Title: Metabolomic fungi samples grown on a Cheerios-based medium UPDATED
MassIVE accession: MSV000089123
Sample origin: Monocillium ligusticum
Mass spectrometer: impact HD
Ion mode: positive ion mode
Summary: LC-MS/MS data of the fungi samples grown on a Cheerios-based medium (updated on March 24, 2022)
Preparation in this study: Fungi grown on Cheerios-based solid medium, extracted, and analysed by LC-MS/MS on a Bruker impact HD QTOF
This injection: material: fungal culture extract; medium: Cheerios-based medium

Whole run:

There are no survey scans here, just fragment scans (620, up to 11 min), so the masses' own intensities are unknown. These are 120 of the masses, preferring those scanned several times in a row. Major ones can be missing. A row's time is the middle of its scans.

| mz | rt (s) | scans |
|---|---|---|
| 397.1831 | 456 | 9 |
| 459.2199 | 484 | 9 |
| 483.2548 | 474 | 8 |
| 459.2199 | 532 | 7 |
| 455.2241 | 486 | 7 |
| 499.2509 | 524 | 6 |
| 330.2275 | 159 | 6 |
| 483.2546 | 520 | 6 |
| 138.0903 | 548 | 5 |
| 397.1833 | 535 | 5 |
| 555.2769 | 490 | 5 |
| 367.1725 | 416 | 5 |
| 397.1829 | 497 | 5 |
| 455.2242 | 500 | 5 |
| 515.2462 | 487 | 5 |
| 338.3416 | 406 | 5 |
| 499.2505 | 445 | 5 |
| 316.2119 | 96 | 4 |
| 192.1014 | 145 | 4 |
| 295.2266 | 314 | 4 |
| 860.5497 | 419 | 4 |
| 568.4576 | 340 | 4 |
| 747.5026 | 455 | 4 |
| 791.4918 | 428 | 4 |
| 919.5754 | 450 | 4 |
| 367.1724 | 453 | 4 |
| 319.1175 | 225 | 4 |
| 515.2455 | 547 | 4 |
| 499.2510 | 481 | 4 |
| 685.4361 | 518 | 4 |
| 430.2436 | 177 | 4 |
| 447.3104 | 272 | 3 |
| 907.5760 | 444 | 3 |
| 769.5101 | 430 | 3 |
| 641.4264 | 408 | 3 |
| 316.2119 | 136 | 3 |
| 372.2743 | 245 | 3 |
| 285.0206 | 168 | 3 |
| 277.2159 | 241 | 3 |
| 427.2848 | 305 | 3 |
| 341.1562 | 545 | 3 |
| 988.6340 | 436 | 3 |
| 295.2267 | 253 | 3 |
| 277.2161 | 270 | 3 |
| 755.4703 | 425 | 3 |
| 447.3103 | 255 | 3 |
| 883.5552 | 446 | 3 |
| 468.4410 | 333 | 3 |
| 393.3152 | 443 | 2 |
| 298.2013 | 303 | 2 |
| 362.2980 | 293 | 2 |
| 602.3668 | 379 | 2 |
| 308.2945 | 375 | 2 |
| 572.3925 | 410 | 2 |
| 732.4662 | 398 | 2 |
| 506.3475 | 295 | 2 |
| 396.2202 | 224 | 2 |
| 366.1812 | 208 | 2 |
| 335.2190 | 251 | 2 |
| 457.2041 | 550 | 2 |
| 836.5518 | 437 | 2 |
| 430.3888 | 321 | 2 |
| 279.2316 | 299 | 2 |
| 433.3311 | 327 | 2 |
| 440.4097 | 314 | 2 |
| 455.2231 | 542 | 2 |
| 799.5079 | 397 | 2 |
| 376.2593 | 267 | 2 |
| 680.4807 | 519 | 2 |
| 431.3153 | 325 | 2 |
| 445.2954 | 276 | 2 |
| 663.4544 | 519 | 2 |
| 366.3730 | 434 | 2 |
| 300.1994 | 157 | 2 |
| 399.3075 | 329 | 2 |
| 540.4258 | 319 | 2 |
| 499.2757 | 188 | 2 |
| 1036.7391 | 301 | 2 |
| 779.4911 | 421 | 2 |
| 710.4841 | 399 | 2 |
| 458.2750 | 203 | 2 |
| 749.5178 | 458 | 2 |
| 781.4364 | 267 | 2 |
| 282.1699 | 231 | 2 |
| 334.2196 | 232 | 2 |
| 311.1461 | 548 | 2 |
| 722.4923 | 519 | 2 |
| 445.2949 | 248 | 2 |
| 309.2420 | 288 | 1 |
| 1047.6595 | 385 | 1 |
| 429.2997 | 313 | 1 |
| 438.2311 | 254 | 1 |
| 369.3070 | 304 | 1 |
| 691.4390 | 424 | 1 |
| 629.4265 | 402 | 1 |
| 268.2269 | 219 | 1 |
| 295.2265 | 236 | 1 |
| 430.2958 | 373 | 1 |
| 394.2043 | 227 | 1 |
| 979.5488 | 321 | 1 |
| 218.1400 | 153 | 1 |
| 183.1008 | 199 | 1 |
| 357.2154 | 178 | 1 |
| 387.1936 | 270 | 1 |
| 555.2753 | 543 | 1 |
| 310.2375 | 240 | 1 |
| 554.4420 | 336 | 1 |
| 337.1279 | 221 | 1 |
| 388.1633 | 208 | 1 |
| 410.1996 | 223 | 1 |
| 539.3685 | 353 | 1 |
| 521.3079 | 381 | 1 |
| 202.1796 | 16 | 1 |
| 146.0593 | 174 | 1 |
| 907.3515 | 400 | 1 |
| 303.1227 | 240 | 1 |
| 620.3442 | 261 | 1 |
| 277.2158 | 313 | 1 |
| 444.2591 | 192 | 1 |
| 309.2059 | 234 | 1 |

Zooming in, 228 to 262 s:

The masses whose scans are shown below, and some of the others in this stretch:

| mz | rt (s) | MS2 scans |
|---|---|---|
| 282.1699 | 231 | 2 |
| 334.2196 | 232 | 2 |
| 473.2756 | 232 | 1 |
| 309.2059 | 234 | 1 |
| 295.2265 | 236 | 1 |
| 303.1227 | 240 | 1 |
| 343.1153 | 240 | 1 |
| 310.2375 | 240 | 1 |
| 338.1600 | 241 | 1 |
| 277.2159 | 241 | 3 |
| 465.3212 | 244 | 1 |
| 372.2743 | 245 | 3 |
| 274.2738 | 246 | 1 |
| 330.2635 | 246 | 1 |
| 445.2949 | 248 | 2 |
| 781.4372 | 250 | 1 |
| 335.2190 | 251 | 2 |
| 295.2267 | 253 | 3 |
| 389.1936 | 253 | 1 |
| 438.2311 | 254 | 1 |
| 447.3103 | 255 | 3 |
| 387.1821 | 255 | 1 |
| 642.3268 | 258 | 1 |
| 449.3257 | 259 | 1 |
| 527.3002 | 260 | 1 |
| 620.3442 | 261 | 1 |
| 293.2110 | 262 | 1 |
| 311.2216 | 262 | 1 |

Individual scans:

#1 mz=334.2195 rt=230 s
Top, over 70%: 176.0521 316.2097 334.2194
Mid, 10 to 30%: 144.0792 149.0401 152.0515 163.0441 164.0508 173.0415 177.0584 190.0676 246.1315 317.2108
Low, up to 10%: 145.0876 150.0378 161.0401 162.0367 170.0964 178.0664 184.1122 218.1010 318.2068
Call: Low-mass fragments fit 144.0792 C10H10N+.

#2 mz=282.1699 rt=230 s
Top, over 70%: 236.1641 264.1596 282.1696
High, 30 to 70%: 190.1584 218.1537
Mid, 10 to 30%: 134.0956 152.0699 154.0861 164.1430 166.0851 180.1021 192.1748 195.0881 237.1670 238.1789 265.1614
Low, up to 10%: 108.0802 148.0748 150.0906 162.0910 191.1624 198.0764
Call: C15H24NO4+; most likely C15H23NO4 as [M+H]+. No structure assigned. (p = 0.94).
Peaks: 108.0802 C7H10N+; 134.0956 C9H12N+; 148.0748 C9H10NO+; 150.0906 C9H12NO+; 152.0699 C8H10NO2+; 154.0861 C8H12NO2+; 162.0910 C10H12NO+; 164.1430 C11H18N+; 166.0851 C9H12NO2+; 190.1584 C13H20N+ (C2H4O4 lost); 195.0881 C10H13NO3+•; 218.1537 C14H20NO+ (CH2O2 + H2O lost); 236.1641 C14H22NO2+ (CH2O2 lost); 238.1789 C14H24NO2+ (CO2 lost); 282.1696 precursor
Possible structures for C15H23NO4 [M+H]+ (probability): CCCCCCC1C(C(=O)O)=C(C)N=C(C)C1C(=O)O (22%); Dainic Acid A, CC(C)=CCC=C(C)C1CNC(C(=O)O)C1CC(=O)O (6%); other (72%)

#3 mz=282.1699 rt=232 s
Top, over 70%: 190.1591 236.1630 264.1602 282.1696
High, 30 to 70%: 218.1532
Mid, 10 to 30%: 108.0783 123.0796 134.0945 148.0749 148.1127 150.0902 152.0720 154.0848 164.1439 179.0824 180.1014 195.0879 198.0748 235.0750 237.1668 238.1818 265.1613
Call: C15H24NO4+; most likely C15H23NO4 as [M+H]+. No structure assigned. (p = 0.75).
Peaks: 148.0749 C9H10NO+; 150.0902 C9H12NO+; 154.0848 C8H12NO2+; 180.1014 C10H14NO2+; 190.1591 C13H20N+ (C2H4O4 lost); 195.0879 C10H13NO3+•; 198.0748 C9H12NO4+ (C6H12 lost); 218.1532 C14H20NO+ (CH2O2 + H2O lost); 236.1630 C14H22NO2+ (CH2O2 lost); 282.1696 precursor

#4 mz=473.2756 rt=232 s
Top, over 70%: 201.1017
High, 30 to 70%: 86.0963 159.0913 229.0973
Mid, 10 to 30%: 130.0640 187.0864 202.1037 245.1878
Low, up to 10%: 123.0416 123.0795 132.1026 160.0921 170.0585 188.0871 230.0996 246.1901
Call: C25H37N4O5+; most likely C25H36N4O5 as [M+H]+. No structure assigned. (p = 0.78).
Peaks: 86.0963 C5H12N+; 130.0640 C9H8N+; 159.0913 C10H11N2+; 170.0585 C11H8NO+; 187.0864 C11H11N2O+; 201.1017 C12H13N2O+; 229.0973 C13H13N2O2+
Possible structures for C25H36N4O5 [M+H]+ (probability): CC(=O)NC(Cc1c[nH]c2ccccc12)C(=O)NC(CC(C)C)C(=O)NC(CC(C)C)C(=O)O (in silico) (6%); CCC(C)C(NC(=O)C(NC(=O)C(Cc1c[nH]c2ccccc12)NC(C)=O)C(C)CC)C(=O)O (in silico) (4%); CCC(C)C(NC(=O)C(CC(C)C)NC(=O)C(Cc1c[nH]c2ccccc12)NC(C)=O)C(=O)O (in silico) (3%); other (87%)

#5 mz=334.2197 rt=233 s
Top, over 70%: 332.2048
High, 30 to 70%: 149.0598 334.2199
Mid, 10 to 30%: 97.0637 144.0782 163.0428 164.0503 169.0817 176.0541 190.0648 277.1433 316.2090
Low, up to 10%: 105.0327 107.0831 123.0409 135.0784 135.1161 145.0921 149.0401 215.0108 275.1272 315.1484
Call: Losses from the precursor: H2O to 316.2090. Low-mass fragments fit 135.1161 C10H15+.

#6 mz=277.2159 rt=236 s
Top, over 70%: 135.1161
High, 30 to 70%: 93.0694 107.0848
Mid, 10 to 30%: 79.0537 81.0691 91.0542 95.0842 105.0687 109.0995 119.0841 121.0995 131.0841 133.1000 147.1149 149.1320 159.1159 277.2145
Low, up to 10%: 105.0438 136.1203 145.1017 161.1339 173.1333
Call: Ion formula C18H29O2+; adduct and structure open. (p = 1.00).
Peaks: 79.0537 C6H7+; 81.0691 C6H9+; 91.0542 C7H7+; 93.0694 C7H9+; 95.0842 C7H11+; 105.0687 C8H9+; 107.0848 C8H11+; 119.0841 C9H11+; 131.0841 C10H11+; 133.1000 C10H13+; 135.1161 C10H15+; 149.1320 C11H17+; 159.1159 C12H15+; 277.2145 precursor

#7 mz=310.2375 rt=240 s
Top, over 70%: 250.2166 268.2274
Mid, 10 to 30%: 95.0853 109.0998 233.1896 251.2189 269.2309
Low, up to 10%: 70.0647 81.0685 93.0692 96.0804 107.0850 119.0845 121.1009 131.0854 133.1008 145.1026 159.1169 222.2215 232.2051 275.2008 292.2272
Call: Ion formula C18H32NO3+; adduct and structure open. (p = 0.98).
Peaks: 70.0647 C4H8N+; 81.0685 C6H9+; 93.0692 C7H9+; 95.0853 C7H11+; 96.0804 C6H10N+; 107.0850 C8H11+; 109.0998 C8H13+; 119.0845 C9H11+; 121.1009 C9H13+; 131.0854 C10H11+; 133.1008 C10H13+; 159.1169 C12H15+; 222.2215 C15H28N+ (C3H4O3 lost); 232.2051 C16H26N+ (C2H6O3 lost); 233.1896 C16H25O+ (C2H7NO2 lost); 250.2166 C16H28NO+ (C2H4O2 lost); 292.2272 C18H30NO2+ (H2O lost)
Possible structures for C18H31NO3 [M+H]+ (probability): 1-acetyl-6-ethyl-8-(2-oxopropyl)-azacyclododecan-7-one, CCC1CCCCN(C(C)=O)CCCCC(CC(C)=O)C1=O (10%); other (90%)

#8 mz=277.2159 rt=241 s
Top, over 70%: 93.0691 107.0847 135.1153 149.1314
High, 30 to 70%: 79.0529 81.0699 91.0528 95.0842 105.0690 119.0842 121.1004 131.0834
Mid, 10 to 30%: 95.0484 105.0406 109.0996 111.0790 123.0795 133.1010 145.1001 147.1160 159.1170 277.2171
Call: Ion formula C18H29O2+; adduct and structure open. (p = 1.00).
Peaks: 79.0529 C6H7+; 81.0699 C6H9+; 93.0691 C7H9+; 95.0484 C6H7O+; 95.0842 C7H11+; 105.0690 C8H9+; 107.0847 C8H11+; 111.0790 C7H11O+; 119.0842 C9H11+; 121.1004 C9H13+; 133.1010 C10H13+; 135.1153 C10H15+; 145.1001 C11H13+; 147.1160 C11H15+; 149.1314 C11H17+; 159.1170 C12H15+; 277.2171 precursor

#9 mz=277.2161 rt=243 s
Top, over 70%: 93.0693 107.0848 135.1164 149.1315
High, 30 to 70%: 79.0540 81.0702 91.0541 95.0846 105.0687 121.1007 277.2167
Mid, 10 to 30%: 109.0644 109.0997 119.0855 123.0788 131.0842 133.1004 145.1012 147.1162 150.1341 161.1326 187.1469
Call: Ion formula C18H29O2+; adduct and structure open. (p = 1.00).
Peaks: 79.0540 C6H7+; 81.0702 C6H9+; 91.0541 C7H7+; 93.0693 C7H9+; 95.0846 C7H11+; 105.0687 C8H9+; 107.0848 C8H11+; 109.0644 C7H9O+; 109.0997 C8H13+; 119.0855 C9H11+; 121.1007 C9H13+; 131.0842 C10H11+; 133.1004 C10H13+; 135.1164 C10H15+; 145.1012 C11H13+; 147.1162 C11H15+; 149.1315 C11H17+; 161.1326 C12H17+; 187.1469 C14H19+ (C4H10O2 lost); 277.2167 precursor

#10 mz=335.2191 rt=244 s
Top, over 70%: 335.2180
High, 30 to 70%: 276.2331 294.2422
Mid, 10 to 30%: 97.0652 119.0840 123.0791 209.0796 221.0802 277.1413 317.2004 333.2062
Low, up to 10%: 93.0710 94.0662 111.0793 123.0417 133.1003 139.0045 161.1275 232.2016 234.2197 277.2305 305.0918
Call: Ion formula C18H32NaO4+; adduct and structure open. This ion alone may not settle the call.

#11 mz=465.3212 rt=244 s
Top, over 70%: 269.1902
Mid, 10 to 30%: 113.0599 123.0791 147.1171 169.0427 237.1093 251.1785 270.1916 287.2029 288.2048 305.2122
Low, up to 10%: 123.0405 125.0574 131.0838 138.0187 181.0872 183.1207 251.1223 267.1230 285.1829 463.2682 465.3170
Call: Low-mass fragments fit 113.0599 C6H9O2+.

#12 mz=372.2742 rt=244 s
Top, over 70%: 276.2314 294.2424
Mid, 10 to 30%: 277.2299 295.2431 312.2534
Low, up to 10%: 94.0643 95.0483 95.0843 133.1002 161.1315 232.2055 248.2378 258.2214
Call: C20H38NO5+; most likely C20H37NO5 as [M+H]+. No structure assigned. (p = 0.81).
Peaks: 94.0643 C6H8N+; 95.0483 C6H7O+; 95.0843 C7H11+; 133.1002 C10H13+; 161.1315 C12H17+; 258.2214 C18H28N+; 276.2314 C18H30NO+; 294.2424 C18H32NO2+ (C2H6O3 lost); 312.2534 C18H34NO3+ (C2H4O2 lost)

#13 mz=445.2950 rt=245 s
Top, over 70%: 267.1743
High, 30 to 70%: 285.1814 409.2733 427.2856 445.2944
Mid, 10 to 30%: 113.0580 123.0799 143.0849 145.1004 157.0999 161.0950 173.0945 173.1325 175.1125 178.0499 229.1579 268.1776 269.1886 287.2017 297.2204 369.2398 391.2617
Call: Ion formula C27H41O5+; adduct and structure open. (p = 0.94). Class: Steroids and steroid derivatives.
Peaks: 143.0849 C11H11+; 145.1004 C11H13+; 157.0999 C12H13+; 161.0950 C11H13O+; 173.0945 C12H13O+; 173.1325 C13H17+; 229.1579 C16H21O+; 267.1743 C19H23O+; 269.1886 C19H25O+; 297.2204 C21H29O+; 369.2398 C24H33O3+ (C3H8O2 lost); 391.2617 C27H35O2+ (3 H2O lost); 409.2733 C27H37O3+ (2 H2O lost); 445.2944 precursor

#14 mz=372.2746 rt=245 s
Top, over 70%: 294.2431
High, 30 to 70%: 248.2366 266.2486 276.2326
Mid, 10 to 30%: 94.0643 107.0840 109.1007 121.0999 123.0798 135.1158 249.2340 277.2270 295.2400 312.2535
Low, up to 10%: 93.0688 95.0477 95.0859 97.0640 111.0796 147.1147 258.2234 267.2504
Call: Best ion formula, uncertain: C20H38NO5+. A better scan would help confirm this.

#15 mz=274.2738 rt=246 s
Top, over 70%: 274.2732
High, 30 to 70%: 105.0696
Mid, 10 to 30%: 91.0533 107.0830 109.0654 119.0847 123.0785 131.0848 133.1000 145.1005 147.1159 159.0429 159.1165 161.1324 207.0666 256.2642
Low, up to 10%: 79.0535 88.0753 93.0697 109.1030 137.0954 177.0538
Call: Ion formula C16H36NO2+; adduct and structure open.

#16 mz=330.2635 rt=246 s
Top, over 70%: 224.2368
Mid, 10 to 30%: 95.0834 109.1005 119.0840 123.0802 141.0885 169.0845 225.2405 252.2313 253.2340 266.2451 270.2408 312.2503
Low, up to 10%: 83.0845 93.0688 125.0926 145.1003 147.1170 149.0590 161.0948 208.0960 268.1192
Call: Ion formula C18H36NO4+; adduct and structure open. (p = 0.99).
Peaks: 83.0845 C6H11+; 93.0688 C7H9+; 109.1005 C8H13+; 119.0840 C9H11+; 145.1003 C11H13+; 147.1170 C11H15+; 149.0590 C9H9O2+; 161.0948 C11H13O+; 169.0845 C9H13O3+; 224.2368 C15H30N+; 252.2313 C16H30NO+ (C2H6O3 lost); 266.2451 C17H32NO+ (CH2O2 + H2O lost); 270.2408 C16H32NO2+ (C2H4O2 lost); 312.2503 C18H34NO3+ (H2O lost)

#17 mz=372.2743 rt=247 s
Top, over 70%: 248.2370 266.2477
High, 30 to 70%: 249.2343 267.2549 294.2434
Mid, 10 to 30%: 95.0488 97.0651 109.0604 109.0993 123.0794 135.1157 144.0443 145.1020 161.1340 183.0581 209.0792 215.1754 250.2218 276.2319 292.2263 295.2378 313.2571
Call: Best ion formula, uncertain: C20H38NO5+. (p = 0.88).
Peaks: 95.0488 C6H7O+; 97.0651 C6H9O+; 135.1157 C10H15+; 144.0443 C9H6NO+; 248.2370 C17H30N+; 266.2477 C17H32NO+; 276.2319 C18H30NO+; 292.2263 C18H30NO2+

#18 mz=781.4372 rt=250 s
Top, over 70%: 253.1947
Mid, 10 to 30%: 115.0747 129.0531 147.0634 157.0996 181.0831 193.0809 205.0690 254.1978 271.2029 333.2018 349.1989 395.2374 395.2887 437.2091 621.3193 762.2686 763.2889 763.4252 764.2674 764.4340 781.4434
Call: Ion formula C41H65O14+; adduct and structure open. (p = 0.90). Class: Steroids and steroid derivatives.
Peaks: 115.0747 C6H11O2+; 129.0531 C6H9O3+; 157.0996 C12H13+; 205.0690 C8H13O6+; 253.1947 C19H25+; 271.2029 C19H27O+; 349.1989 C20H29O5+; 763.4252 C41H63O13+ (H2O lost); 764.4340 C41H64O13+•

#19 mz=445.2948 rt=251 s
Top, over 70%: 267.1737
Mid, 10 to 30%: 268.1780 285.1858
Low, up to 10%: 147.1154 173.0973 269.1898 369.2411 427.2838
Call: C27H41O5+; most likely C27H40O5 as [M+H]+. No structure assigned. A better scan would help confirm this. (p = 0.88).
Peaks: 147.1154 C11H15+; 267.1737 C19H23O+; 269.1898 C19H25O+; 369.2411 C24H33O3+ (C3H8O2 lost); 427.2838 C27H39O4+ (H2O lost)

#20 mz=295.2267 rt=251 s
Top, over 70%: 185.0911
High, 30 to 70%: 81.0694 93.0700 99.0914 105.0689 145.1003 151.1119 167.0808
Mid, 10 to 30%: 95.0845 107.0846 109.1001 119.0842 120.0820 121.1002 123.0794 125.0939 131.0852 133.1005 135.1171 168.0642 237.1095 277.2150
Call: Losses from the precursor: H2O to 277.2150. Low-mass fragments fit 151.1119 C10H15O+, 133.1005 C10H13+, 121.1002 C9H13+, 119.0842 C9H11+, 109.1001 C8H13+, 107.0846 C8H11+, 105.0689 C8H9+, 95.0845 C7H11+, 93.0700 C7H9+, 81.0694 C6H9+.

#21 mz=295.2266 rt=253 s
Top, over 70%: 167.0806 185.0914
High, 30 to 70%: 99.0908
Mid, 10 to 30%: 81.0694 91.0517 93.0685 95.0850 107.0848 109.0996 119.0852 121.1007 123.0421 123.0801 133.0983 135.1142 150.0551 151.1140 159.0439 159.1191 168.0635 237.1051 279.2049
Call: Ion formula C18H31O3+; adduct and structure open. A better scan would help confirm this. Much of the strong signal is not assigned to this ion.

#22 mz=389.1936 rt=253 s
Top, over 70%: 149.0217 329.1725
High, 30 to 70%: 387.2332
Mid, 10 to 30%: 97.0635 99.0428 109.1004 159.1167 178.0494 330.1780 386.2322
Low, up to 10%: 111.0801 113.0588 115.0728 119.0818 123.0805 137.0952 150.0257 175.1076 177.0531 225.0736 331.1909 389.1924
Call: C20H30NaO6+; most likely C20H30O6 as [M+Na]+. No structure assigned. (p = 0.85).
Peaks: 97.0635 C6H9O+; 99.0428 C5H7O2+; 109.1004 C8H13+; 111.0801 C7H11O+; 113.0588 C6H9O2+; 137.0952 C9H13O+; 149.0217 C8H5O3+; 159.1167 C12H15+; 175.1076 C10H16NaO+; 177.0531 C10H9O3+; 225.0736 C11H13O5+; 389.1924 precursor

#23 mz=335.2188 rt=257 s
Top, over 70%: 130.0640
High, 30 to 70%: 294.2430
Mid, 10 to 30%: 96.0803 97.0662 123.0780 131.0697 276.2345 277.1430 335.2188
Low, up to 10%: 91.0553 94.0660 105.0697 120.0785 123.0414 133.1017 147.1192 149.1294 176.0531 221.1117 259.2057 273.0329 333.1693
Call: Best ion formula, uncertain: C18H32NaO4+. This ion alone may not settle the call. Much of the strong signal is not assigned to this ion.

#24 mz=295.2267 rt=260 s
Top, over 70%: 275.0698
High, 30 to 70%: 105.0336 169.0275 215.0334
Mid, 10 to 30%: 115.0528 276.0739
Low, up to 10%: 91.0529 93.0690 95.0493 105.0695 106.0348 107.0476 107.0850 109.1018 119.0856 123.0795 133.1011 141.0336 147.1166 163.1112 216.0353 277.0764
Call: Best ion formula, uncertain: C18H31O3+. Much of the strong signal is not assigned to this ion.

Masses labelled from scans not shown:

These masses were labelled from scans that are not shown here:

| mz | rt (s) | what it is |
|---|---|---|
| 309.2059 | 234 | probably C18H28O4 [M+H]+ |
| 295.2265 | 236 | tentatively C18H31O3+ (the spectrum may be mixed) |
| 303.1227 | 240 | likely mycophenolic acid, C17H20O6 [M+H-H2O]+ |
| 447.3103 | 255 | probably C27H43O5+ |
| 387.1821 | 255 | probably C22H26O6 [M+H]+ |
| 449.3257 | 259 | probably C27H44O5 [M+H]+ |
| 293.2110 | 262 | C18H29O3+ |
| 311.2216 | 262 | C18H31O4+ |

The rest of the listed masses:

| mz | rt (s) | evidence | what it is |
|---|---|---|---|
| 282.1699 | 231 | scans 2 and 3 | probably C15H23NO4 [M+H]+ |
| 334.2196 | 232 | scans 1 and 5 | unlabelled |
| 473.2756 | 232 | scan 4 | probably C25H36N4O5 [M+H]+ |
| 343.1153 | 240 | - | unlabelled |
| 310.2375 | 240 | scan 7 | C18H32NO3+ |
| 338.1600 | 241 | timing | probably [M+NH4]+ of the molecule that gives 303.1227 (likely mycophenolic acid) |
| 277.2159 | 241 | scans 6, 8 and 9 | C18H29O2+ |
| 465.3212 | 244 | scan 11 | unlabelled |
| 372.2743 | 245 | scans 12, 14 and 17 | probably C20H37NO5 [M+H]+ |
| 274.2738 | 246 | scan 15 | probably C16H36NO2+ |
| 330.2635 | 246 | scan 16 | C18H36NO4+ |
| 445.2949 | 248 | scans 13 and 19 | probably C27H40O5 [M+H]+ |
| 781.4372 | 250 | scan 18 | C41H65O14+ |
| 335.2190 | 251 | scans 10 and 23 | probably C18H32NaO4+ |
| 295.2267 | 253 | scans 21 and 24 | probably C18H31O3+ (the spectrum may be mixed) |
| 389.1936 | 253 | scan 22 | probably C20H30O6 [M+Na]+ |
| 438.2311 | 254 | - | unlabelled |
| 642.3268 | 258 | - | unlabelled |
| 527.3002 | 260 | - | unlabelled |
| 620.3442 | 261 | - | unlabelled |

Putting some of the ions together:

- At 240 s, 2 masses probably come from one molecule, likely mycophenolic acid (C17H20O6): 303.1227 [M+H-H2O]+ and 338.1600 [M+NH4]+.